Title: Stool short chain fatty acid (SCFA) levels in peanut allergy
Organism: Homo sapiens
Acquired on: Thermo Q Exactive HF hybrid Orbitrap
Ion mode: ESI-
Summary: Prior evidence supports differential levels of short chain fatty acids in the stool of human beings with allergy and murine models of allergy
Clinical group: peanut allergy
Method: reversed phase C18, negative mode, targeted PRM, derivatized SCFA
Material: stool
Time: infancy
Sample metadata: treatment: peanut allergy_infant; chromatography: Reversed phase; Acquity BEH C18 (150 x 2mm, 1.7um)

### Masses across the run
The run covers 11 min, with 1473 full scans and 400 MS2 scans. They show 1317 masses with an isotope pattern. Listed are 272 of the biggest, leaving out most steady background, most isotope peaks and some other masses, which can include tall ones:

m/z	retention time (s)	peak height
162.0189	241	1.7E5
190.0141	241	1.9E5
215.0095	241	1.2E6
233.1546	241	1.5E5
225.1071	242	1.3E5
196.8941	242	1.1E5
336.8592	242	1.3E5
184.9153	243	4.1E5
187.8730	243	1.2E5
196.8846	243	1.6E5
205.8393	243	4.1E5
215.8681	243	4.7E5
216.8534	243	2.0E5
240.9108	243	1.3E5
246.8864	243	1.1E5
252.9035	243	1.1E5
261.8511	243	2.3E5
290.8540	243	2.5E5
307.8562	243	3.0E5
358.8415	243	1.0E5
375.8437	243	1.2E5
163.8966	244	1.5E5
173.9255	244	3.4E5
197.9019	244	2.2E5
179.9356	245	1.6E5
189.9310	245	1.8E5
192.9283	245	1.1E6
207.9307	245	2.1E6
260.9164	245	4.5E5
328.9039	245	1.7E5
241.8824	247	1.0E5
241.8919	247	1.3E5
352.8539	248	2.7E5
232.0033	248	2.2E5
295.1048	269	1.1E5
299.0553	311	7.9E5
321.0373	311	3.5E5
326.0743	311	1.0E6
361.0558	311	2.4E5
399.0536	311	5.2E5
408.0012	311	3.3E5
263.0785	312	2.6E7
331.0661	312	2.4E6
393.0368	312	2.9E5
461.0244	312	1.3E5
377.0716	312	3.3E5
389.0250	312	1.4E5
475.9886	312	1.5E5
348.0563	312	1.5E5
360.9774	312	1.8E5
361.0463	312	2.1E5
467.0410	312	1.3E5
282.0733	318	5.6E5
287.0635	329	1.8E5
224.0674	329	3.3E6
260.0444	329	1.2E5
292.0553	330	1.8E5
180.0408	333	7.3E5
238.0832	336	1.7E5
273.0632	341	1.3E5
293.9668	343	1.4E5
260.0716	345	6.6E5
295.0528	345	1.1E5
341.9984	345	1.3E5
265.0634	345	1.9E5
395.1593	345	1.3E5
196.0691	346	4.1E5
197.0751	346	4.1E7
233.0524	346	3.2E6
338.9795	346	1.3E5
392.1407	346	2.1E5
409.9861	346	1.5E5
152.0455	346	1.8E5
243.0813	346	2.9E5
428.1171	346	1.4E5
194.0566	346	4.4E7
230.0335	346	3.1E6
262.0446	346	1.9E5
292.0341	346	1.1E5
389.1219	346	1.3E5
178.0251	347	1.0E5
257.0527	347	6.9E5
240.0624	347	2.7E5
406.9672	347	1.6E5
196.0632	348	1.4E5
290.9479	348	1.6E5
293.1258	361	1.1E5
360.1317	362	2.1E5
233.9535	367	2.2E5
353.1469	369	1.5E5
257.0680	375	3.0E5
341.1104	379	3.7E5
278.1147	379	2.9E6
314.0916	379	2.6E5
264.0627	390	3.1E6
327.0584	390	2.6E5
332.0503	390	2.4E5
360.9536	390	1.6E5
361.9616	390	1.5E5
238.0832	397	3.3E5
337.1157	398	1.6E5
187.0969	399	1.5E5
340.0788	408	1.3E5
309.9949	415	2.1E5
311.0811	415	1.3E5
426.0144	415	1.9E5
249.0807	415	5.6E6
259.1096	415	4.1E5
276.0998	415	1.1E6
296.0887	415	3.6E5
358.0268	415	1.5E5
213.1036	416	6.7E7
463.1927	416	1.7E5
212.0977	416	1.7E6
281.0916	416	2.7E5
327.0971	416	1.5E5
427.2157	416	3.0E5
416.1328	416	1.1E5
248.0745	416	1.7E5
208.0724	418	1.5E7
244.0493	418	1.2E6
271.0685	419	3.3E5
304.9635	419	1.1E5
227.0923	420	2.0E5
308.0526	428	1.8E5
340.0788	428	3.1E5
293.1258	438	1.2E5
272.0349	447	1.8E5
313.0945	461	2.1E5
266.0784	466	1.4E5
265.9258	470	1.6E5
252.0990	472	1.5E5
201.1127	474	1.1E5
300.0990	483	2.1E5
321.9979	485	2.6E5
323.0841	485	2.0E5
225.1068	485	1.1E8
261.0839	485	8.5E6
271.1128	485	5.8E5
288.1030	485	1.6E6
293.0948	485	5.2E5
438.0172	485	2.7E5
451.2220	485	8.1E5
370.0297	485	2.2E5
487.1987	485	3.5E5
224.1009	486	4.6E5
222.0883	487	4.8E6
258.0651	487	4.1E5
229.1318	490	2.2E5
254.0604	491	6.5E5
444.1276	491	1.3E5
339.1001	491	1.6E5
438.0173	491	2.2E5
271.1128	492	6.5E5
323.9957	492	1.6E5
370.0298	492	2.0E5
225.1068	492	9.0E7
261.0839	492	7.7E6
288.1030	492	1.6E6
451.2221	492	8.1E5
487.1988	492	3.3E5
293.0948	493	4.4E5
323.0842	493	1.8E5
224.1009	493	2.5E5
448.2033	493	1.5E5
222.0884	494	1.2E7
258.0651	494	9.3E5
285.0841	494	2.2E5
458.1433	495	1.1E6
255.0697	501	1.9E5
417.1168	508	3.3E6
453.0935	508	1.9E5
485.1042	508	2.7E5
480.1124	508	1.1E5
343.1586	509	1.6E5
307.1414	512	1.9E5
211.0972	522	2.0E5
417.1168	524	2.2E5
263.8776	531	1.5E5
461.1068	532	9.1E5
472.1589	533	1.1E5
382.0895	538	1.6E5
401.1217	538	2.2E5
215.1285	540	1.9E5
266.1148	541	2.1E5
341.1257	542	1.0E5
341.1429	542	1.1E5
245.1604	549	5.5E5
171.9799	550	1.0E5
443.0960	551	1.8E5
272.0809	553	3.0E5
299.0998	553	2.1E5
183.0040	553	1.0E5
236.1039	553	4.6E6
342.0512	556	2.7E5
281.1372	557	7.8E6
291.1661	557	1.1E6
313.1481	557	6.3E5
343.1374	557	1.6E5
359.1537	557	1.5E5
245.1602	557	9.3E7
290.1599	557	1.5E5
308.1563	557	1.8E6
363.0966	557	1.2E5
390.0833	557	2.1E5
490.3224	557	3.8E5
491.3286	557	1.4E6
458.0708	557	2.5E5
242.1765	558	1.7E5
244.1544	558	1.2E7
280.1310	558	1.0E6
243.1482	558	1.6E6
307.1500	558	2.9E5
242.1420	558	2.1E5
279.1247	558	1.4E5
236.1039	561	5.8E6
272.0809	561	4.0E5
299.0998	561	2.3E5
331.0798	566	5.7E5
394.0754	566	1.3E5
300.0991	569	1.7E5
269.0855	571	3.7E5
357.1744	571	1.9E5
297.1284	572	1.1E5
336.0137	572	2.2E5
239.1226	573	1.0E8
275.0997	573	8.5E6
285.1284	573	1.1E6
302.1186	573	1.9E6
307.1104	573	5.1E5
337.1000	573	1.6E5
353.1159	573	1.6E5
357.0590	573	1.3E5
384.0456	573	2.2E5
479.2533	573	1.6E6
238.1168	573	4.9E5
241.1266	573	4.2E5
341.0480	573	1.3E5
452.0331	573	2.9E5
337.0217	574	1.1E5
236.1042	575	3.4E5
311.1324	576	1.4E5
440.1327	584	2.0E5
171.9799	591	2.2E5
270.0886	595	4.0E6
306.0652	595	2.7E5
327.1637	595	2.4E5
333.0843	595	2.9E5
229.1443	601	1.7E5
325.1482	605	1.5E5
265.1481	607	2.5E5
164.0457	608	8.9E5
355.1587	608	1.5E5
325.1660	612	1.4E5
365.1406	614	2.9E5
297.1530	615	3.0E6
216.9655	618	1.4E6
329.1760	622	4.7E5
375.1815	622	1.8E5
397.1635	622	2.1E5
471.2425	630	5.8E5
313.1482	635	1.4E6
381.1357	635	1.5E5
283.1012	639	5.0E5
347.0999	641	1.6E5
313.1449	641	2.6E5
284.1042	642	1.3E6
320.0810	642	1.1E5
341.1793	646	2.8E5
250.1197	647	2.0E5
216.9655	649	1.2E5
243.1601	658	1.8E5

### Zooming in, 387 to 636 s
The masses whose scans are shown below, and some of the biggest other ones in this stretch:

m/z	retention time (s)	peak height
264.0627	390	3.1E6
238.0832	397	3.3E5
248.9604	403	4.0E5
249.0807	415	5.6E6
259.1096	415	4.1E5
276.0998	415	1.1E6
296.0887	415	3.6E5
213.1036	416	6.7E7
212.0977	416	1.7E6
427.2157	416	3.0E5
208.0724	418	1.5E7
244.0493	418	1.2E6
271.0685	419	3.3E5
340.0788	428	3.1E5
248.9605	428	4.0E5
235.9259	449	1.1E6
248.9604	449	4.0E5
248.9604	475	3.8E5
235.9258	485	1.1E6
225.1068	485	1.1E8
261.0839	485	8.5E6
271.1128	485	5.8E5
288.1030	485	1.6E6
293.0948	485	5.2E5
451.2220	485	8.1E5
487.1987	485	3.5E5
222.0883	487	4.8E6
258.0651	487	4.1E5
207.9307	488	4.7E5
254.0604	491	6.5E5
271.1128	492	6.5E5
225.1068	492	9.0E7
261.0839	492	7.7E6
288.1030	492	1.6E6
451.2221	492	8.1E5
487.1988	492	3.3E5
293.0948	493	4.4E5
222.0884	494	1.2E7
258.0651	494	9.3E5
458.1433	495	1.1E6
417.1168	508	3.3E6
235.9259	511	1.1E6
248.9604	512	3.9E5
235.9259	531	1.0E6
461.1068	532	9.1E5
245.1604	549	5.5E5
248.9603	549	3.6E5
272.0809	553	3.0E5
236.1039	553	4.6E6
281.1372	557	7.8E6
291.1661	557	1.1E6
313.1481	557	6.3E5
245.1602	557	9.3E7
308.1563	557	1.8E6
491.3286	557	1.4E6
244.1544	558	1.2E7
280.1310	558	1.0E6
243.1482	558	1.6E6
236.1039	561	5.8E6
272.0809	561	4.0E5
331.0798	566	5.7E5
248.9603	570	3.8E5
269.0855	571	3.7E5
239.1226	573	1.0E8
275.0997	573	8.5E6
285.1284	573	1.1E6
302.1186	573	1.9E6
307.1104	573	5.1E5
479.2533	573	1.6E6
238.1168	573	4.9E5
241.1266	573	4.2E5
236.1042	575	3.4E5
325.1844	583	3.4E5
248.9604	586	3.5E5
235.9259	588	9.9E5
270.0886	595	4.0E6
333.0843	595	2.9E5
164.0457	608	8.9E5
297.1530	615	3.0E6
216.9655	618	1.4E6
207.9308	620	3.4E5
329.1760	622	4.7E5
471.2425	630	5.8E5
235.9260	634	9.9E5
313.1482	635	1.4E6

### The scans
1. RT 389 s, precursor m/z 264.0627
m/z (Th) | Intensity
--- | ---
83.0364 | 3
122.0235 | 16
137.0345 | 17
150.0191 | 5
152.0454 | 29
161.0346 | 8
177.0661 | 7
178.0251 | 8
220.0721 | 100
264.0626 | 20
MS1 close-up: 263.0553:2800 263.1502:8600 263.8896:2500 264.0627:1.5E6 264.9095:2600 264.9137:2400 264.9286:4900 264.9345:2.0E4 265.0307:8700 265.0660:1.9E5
Likely formula C11H11N3O5 ([M-H]-, ion C11H10N3O5-).
Peaks: 122.0235 C6H4NO2- | 137.0345 C6H5N2O2- | 150.0191 C7H4NO3- | 152.0454 C6H6N3O2- | 161.0346 C8H5N2O2- | 177.0661 C9H9N2O2- loss of C2HNO3 | 178.0251 C7H4N3O3- loss of C4H6O2 | 220.0721 C10H10N3O3- loss of CO2 | 264.0626 C11H10N3O5- precursor

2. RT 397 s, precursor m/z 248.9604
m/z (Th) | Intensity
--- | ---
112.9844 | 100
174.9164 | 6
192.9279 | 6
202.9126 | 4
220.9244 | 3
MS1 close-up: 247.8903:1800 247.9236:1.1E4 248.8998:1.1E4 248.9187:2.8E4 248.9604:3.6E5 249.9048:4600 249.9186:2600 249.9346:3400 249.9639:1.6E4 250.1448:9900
Reads as inorganic or metal-containing ion.

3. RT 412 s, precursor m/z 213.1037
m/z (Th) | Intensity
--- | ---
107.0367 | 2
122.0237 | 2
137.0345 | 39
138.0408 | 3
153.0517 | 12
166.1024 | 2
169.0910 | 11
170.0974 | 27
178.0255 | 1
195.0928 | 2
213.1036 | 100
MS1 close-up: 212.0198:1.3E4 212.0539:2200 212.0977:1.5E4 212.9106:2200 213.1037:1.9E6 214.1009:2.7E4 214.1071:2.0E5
Precursor loses HNCO to 170.0974.

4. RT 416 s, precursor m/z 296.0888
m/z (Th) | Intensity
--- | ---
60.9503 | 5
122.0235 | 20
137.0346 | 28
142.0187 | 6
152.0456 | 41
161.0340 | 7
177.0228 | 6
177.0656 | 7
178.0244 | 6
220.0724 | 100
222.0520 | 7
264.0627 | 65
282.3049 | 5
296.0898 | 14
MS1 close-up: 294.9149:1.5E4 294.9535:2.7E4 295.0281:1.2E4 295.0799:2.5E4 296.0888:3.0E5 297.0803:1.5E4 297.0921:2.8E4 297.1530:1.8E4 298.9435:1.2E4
Best ion formula, uncertain: C12H14N3O6-.
Peaks: 122.0235 C6H4NO2- | 137.0346 C6H5N2O2- | 152.0456 C6H6N3O2- | 177.0656 C9H9N2O2- | 178.0244 C7H4N3O3- | 220.0724 C10H10N3O3- loss of C2H4O3 | 222.0520 C9H8N3O4- loss of C3H6O2 | 296.0898 C12H14N3O6- precursor

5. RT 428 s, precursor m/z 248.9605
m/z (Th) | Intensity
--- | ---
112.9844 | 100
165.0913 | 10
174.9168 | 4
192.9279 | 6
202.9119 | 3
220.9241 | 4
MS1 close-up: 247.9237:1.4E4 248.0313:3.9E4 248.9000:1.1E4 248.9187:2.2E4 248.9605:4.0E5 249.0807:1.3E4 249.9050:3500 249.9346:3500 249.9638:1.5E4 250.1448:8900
Reads as inorganic or metal-containing ion.

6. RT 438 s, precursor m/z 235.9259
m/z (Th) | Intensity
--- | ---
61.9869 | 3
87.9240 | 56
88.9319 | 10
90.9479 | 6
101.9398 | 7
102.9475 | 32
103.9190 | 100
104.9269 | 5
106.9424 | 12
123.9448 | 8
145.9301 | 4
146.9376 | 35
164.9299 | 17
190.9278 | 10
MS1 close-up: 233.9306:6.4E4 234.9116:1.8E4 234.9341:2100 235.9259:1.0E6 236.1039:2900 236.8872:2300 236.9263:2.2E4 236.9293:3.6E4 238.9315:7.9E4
Reads as inorganic or metal-containing ion.

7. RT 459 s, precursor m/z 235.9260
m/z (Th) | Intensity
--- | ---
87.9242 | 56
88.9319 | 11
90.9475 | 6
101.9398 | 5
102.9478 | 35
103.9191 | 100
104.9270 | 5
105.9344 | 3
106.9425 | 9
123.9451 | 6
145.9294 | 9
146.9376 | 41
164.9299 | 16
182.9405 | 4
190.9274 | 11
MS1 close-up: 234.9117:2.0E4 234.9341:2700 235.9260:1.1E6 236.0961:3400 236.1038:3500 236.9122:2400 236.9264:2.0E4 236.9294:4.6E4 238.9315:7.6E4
Reads as inorganic or metal-containing ion.

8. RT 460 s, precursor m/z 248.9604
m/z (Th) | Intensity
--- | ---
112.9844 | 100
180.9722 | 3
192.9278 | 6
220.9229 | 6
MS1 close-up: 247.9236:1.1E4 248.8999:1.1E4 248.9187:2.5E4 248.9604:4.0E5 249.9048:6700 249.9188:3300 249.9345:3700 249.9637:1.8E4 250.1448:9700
Reads as salt cluster ion (C4H4O8Na3-).

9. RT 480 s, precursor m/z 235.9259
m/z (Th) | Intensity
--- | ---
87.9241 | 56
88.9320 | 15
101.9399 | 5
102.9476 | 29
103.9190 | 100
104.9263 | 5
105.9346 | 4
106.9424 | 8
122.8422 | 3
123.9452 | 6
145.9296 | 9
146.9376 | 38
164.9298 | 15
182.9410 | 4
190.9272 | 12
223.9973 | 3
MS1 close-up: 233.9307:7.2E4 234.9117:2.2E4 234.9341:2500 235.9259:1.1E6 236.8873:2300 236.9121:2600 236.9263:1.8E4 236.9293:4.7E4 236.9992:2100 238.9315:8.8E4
Reads as inorganic or metal-containing ion.

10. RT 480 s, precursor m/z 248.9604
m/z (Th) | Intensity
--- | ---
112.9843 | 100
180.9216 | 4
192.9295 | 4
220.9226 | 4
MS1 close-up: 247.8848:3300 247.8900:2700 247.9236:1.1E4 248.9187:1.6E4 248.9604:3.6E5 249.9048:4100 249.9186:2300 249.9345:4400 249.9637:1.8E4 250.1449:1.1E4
Reads as salt cluster ion (C4H4O8Na3-). A better scan would help confirm this.

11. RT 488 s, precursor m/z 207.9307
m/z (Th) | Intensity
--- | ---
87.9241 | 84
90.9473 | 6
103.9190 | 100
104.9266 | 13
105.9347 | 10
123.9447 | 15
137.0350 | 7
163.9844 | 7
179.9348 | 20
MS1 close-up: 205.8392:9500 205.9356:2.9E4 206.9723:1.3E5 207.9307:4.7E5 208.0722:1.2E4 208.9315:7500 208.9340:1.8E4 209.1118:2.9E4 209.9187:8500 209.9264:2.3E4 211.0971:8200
Reads as inorganic or metal-containing ion.

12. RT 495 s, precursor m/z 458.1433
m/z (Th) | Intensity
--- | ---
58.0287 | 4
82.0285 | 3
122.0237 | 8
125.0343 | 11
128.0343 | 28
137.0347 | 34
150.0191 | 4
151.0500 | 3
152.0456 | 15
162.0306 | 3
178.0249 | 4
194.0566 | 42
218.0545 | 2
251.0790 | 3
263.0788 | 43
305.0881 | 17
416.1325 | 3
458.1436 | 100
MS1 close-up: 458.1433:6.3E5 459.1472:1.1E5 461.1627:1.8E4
Not annotated.

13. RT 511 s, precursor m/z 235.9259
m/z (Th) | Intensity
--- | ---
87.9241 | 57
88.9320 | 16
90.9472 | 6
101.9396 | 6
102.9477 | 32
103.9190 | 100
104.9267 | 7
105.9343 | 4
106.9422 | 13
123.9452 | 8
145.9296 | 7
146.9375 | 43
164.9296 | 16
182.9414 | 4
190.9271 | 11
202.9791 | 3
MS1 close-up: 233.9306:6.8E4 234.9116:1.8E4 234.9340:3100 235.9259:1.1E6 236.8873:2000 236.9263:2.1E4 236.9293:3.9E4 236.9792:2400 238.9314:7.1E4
Reads as inorganic or metal-containing ion.

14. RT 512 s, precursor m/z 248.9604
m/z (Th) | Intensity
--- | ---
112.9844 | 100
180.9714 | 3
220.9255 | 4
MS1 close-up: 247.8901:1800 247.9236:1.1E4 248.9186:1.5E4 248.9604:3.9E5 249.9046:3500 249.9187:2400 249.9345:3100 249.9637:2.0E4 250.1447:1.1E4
Reads as inorganic or metal-containing ion.

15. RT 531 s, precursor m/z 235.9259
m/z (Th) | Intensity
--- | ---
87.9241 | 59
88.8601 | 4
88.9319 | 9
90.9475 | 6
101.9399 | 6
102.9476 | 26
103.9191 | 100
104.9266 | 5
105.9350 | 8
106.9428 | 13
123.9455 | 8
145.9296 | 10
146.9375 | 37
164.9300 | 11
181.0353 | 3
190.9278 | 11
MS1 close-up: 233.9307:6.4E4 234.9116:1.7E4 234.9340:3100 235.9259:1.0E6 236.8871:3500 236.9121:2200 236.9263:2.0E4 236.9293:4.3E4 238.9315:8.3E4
Reads as inorganic or metal-containing ion.

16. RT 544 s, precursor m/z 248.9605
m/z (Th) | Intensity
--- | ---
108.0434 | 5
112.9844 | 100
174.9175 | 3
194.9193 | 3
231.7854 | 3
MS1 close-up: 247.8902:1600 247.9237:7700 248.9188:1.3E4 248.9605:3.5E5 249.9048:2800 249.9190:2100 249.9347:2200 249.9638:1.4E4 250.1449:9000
Reads as inorganic or metal-containing ion.

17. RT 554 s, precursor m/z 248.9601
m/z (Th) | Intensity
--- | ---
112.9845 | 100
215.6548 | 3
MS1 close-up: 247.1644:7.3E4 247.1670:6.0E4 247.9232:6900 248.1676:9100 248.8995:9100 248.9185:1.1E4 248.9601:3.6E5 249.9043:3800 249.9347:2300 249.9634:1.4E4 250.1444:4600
Reads as salt cluster ion (C4H4O8Na3-). A better scan would help confirm this.

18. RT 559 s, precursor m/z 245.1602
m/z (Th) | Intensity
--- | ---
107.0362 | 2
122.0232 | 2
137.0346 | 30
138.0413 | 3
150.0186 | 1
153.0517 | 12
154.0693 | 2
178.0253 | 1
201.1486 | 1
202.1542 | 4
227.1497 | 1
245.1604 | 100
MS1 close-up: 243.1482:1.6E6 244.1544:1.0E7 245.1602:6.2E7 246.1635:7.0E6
Precursor loses HNCO to 202.1542.

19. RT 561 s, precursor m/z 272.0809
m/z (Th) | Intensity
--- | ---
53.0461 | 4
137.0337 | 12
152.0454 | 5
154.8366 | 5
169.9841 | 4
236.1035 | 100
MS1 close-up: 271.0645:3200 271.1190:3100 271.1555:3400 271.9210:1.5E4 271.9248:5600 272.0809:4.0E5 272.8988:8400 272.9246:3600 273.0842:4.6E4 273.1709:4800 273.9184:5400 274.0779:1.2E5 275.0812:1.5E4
Likely formula C11H15N3O3 ([M+Cl]-, ion C11H15ClN3O3-). Another ion of the same compound would help confirm this.
Peaks: 152.0454 C6H6N3O2- | 236.1035 C11H14N3O3- loss of HCl

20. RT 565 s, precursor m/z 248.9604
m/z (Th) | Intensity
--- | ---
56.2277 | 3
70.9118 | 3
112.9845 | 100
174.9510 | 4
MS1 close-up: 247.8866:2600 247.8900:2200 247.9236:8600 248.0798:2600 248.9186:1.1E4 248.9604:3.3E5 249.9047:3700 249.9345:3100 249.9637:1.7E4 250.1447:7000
Reads as inorganic or metal-containing ion. A better scan would help confirm this.

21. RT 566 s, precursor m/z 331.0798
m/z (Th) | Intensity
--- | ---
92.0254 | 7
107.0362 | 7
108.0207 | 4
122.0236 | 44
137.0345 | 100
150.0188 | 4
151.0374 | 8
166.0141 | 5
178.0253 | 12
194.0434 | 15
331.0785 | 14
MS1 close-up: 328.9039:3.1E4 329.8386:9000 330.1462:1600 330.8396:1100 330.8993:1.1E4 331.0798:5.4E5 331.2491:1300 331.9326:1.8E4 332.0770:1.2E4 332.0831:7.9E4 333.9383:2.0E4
Likely 1,3-bis(4-nitroanilino)urea, O=C(NNc1ccc([N+](=O)[O-])cc1)NNc1ccc([N+](=O)[O-])cc1 (C13H12N6O5, [M-H]-).
Chance of each structure for C13H12N6O5 [M-H]-: 1,3-bis(4-nitroanilino)urea, O=C(NNc1ccc([N+](=O)[O-])cc1)NNc1ccc([N+](=O)[O-])cc1, p=72% | not listed, p=28%
Peaks: 92.0254 C4H2N3- | 107.0362 C4H3N4- | 122.0236 C6H4NO2- (piece *c1ccc([N+](=O)[O-])cc1) | 137.0345 C6H5N2O2- (piece *Nc1ccc([N+](=O)[O-])cc1) | 166.0141 C7H4NO4- | 178.0253 C7H4N3O3- (piece *C(=O)NNc1ccc([N+](=O)[O-])cc1) | 194.0434 C7H6N4O3-• | 331.0785 C13H11N6O5- precursor

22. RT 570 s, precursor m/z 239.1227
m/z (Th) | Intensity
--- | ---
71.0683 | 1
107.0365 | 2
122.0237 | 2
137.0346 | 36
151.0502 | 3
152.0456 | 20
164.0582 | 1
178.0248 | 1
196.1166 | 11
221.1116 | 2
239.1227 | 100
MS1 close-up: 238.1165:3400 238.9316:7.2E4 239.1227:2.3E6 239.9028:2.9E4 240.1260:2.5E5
Precursor loses HNCO to 196.1166.

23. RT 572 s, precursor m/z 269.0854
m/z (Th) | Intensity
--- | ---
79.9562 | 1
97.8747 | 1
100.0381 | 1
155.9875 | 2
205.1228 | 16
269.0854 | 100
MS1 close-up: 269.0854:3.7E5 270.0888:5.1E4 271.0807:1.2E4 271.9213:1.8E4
Likely 4-heptanoylbenzenesulfonic acid, CCCCCCC(=O)c1ccc(S(=O)(=O)O)cc1 (C13H18O4S, [M-H]-).
Chance of each structure for C13H18O4S [M-H]-: 4-heptanoylbenzenesulfonic acid, CCCCCCC(=O)c1ccc(S(=O)(=O)O)cc1, p=79% | not listed, p=21%
Peaks: 155.9875 C6H4O3S-• | 205.1228 C13H17O2- loss of O2S | 269.0854 C13H17O4S- precursor

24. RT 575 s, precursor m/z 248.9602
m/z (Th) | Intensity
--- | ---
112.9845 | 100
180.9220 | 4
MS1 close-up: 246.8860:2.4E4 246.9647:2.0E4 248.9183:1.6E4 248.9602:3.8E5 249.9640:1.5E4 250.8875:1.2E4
Reads as salt cluster ion (C4H4O8Na3-). A better scan would help confirm this.

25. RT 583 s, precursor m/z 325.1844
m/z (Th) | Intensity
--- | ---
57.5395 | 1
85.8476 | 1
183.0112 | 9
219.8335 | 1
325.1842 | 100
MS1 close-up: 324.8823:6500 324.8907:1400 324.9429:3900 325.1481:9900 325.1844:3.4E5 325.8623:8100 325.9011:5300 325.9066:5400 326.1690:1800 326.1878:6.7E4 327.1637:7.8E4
Tentatively Dodecylbenzenesulfonic acid, CCCCCCCCCCCCc1ccc(S(=O)(=O)O)cc1 or a related isomer (C18H30O3S, [M-H]-). Class: Benzene and substituted derivatives. A better scan would help confirm this.
Chance of each structure for C18H30O3S [M-H]-: Dodecylbenzenesulfonic acid, CCCCCCCCCCCCc1ccc(S(=O)(=O)O)cc1, p=43% | 4-dodecan-3-ylbenzenesulfonic acid, CCCCCCCCCC(CC)c1ccc(S(=O)(=O)O)cc1, p=9% | 2-dodecylbenzenesulfonic acid, CCCCCCCCCCCCc1ccccc1S(=O)(=O)O, p=3% | 3-dodecylbenzenesulfonic acid, CCCCCCCCCCCCc1cccc(S(=O)(=O)O)c1, p=3% | not listed, p=42%
Peaks: 183.0112 C8H7O3S- | 325.1842 C18H29O3S- precursor

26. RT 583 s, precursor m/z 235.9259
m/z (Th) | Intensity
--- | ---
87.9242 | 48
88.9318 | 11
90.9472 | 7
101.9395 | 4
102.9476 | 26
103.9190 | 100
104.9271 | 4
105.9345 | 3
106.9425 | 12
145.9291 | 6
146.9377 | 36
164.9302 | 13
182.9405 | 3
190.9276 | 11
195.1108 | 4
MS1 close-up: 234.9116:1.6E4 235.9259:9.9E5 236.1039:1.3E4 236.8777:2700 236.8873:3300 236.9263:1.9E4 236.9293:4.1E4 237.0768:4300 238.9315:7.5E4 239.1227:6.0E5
Reads as inorganic or metal-containing ion.

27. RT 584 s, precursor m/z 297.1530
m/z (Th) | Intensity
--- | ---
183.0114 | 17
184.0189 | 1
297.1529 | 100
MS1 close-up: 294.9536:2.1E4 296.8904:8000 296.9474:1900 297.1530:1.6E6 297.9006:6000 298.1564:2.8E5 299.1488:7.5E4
Likely formula C16H26O3S ([M-H]-, ion C16H25O3S-). Class: Benzene and substituted derivatives.
Chance of each structure for C16H26O3S [M-H]-: 4-decan-3-ylbenzenesulfonic acid, CCCCCCCC(CC)c1ccc(S(=O)(=O)O)cc1, p=19% | 4-decan-2-ylbenzenesulfonic acid, CCCCCCCCC(C)c1ccc(S(=O)(=O)O)cc1, p=7% | 4-decylbenzenesulfonic acid, CCCCCCCCCCc1ccc(S(=O)(=O)O)cc1, p=5% | 4-decan-5-ylbenzenesulfonic acid, CCCCCC(CCCC)c1ccc(S(=O)(=O)O)cc1, p=4% | C10-LAS, CCCCCCC(CCC)c1ccc(S(=O)(=O)O)cc1, p=4% | not listed, p=61%
Peaks: 183.0114 C8H7O3S- | 297.1529 C16H25O3S- precursor

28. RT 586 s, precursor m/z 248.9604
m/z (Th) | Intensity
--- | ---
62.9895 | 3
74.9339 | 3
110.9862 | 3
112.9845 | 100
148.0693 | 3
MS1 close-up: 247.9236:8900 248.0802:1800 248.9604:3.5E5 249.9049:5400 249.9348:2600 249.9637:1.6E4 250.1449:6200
Reads as inorganic or metal-containing ion.

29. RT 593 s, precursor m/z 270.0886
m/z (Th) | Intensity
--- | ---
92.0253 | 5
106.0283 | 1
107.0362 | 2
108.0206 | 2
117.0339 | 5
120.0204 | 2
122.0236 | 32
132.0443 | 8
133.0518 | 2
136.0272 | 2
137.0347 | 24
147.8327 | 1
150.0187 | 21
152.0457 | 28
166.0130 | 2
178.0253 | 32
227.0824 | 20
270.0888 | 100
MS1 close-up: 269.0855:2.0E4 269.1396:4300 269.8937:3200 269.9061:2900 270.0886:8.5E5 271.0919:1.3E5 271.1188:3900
Likely N'-(4-nitrophenyl)-2-phenylacetohydrazide, O=C(Cc1ccccc1)NNc1ccc([N+](=O)[O-])cc1 (C14H13N3O3, [M-H]-).
Chance of each structure for C14H13N3O3 [M-H]-: N'-(4-nitrophenyl)-2-phenylacetohydrazide, O=C(Cc1ccccc1)NNc1ccc([N+](=O)[O-])cc1, p=74% | not listed, p=26%
Peaks: 92.0253 C4H2N3- | 108.0206 C4H2N3O- | 117.0339 C8H5O- (piece *C(=O)Cc1ccccc1) | 122.0236 C6H4NO2- (piece *c1ccc([N+](=O)[O-])cc1) | 132.0443 C8H6NO- (piece *NC(=O)Cc1ccccc1) | 137.0347 C6H5N2O2- (piece *Nc1ccc([N+](=O)[O-])cc1) | 150.0187 C7H4NO3- | 152.0457 C6H6N3O2- (piece *NNc1ccc([N+](=O)[O-])cc1) | 178.0253 C7H4N3O3- (piece *C(=O)NNc1ccc([N+](=O)[O-])cc1) | 227.0824 C13H11N2O2- loss of HNCO | 270.0888 C14H12N3O3- precursor

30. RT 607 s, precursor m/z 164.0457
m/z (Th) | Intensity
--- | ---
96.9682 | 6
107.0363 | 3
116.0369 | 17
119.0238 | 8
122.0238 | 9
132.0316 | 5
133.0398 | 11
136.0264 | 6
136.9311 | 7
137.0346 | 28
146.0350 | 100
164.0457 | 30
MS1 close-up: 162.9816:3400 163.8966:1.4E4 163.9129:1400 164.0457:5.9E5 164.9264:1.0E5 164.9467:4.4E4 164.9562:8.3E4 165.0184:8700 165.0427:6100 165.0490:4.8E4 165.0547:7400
Best ion formula, uncertain: C7H6N3O2-. Class: Benzene and substituted derivatives.
Peaks: 122.0238 C6H4NO2- loss of CH2N2 | 137.0346 C6H5N2O2- loss of HCN | 146.0350 C7H4N3O- loss of H2O | 164.0457 C7H6N3O2- precursor

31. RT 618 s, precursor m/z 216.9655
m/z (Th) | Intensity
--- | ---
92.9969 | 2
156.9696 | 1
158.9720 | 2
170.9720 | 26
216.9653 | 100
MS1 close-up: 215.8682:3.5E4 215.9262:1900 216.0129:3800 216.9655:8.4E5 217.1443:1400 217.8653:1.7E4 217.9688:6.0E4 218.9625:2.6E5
Likely formula C6H3ClN2O5 ([M-H]-, ion C6H2ClN2O5-).

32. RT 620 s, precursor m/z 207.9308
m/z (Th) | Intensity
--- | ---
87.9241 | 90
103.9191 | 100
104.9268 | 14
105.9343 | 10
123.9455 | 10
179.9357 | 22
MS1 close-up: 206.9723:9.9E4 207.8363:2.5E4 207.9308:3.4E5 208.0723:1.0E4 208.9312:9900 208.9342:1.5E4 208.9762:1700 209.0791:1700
Reads as inorganic or metal-containing ion.

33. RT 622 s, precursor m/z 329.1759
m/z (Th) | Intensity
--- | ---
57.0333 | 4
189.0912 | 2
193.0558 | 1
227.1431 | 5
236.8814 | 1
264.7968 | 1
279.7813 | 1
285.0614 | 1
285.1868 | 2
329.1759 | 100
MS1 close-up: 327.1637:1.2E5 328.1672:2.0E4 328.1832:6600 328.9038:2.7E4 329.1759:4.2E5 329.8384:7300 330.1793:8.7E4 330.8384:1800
Composition C20H25O4-; not identified further. A better scan would help confirm this.

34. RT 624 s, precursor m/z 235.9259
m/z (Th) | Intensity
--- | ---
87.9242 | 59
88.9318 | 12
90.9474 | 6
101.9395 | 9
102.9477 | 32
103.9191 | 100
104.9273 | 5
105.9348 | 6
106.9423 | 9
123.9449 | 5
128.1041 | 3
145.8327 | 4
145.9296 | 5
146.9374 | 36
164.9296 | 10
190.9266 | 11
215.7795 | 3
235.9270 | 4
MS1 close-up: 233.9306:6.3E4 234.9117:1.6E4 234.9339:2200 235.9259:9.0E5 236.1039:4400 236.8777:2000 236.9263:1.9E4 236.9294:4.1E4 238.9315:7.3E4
Reads as inorganic or metal-containing ion.

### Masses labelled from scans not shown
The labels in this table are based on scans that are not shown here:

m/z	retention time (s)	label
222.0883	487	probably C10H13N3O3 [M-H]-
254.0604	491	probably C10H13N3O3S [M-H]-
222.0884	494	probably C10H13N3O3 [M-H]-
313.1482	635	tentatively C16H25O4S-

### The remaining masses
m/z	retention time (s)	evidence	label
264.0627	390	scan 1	probably C11H11N3O5 [M-H]-
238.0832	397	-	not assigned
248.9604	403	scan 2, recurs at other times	probably an inorganic or metal-containing ion (perhaps background, or a peak's tail)
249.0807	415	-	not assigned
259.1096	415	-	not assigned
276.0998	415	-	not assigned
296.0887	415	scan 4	tentatively C12H14N3O6-
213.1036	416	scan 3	not assigned
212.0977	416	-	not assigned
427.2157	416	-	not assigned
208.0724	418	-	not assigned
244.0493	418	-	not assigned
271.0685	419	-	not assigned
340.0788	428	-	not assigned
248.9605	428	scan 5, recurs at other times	probably an inorganic or metal-containing ion (perhaps background, or a peak's tail)
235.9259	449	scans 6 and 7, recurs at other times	probably an inorganic or metal-containing ion (perhaps background, or a peak's tail)
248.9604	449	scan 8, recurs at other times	probably a salt cluster ion (perhaps background, or a peak's tail)
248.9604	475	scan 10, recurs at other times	probably a salt cluster ion (perhaps background, or a peak's tail)
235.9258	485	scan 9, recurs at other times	probably an inorganic or metal-containing ion (perhaps background, or a peak's tail)
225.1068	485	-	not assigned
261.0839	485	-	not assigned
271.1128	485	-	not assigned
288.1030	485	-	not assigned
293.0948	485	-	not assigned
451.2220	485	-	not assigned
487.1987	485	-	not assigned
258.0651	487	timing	probably [M+Cl]- of the molecule that gives 222.0883 (C10H13N3O3)
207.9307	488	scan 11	probably an inorganic or metal-containing ion
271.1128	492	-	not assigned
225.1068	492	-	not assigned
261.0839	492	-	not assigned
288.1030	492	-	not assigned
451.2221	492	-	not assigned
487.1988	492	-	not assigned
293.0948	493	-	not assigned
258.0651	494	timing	probably [M+Cl]- of the molecule that gives 222.0884 (C10H13N3O3)
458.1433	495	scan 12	not assigned
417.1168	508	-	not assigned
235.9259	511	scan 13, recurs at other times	probably an inorganic or metal-containing ion (perhaps background, or a peak's tail)
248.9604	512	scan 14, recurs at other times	probably an inorganic or metal-containing ion (perhaps background, or a peak's tail)
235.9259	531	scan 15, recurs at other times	probably an inorganic or metal-containing ion (perhaps background, or a peak's tail)
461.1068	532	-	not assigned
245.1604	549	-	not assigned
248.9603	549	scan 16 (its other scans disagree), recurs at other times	probably an inorganic or metal-containing ion (perhaps background, or a peak's tail)
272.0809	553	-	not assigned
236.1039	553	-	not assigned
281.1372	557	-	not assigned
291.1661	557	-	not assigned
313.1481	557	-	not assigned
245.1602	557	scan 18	not assigned
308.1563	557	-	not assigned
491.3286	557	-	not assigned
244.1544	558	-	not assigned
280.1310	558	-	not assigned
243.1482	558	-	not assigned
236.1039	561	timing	probably [M-H]- of the molecule that gives 272.0809 (C11H15N3O3)
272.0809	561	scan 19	probably C11H15N3O3 [M+Cl]-
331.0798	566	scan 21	likely 1,3-bis(4-nitroanilino)urea, C13H12N6O5 [M-H]-
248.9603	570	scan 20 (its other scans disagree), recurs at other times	probably an inorganic or metal-containing ion (perhaps background, or a peak's tail)
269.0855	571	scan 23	likely 4-heptanoylbenzenesulfonic acid, C13H18O4S [M-H]-
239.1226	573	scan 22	not assigned
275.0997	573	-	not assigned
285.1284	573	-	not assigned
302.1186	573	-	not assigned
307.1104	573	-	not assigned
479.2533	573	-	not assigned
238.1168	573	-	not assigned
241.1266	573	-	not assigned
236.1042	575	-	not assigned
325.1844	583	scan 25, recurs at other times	tentatively Dodecylbenzenesulfonic acid or an isomer, C18H30O3S [M-H]-, usually a lab contaminant (perhaps background, or a peak's tail)
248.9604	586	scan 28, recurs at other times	probably an inorganic or metal-containing ion (perhaps background, or a peak's tail)
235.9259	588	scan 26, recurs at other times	probably an inorganic or metal-containing ion (perhaps background, or a peak's tail)
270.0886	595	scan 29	likely N'-(4-nitrophenyl)-2-phenylacetohydrazide, C14H13N3O3 [M-H]-
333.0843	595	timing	probably [M+NO3]- of the molecule that gives 270.0886 (likely N'-(4-nitrophenyl)-2-phenylacetohydrazide)
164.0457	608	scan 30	tentatively C7H6N3O2-
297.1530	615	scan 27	probably C16H26O3S [M-H]-
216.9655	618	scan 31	probably C6H3ClN2O5 [M-H]-
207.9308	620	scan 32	probably an inorganic or metal-containing ion
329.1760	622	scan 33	probably C20H25O4-
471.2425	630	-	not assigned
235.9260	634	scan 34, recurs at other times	probably an inorganic or metal-containing ion (perhaps background, or a peak's tail)

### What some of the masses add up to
- At 487 s, 2 masses probably come from one molecule, C10H13N3O3: 222.0883 [M-H]- and 258.0651 [M+Cl]-.
- At 494 s, 2 masses probably come from one molecule, C10H13N3O3: 222.0884 [M-H]- and 258.0651 [M+Cl]-.
- At 561 s, 2 masses probably come from one molecule, C11H15N3O3: 272.0809 [M+Cl]- and 236.1039 [M-H]-.
- At 595 s, 2 masses probably come from one molecule, likely N'-(4-nitrophenyl)-2-phenylacetohydrazide (C14H13N3O3): 270.0886 [M-H]- and 333.0843 [M+NO3]-.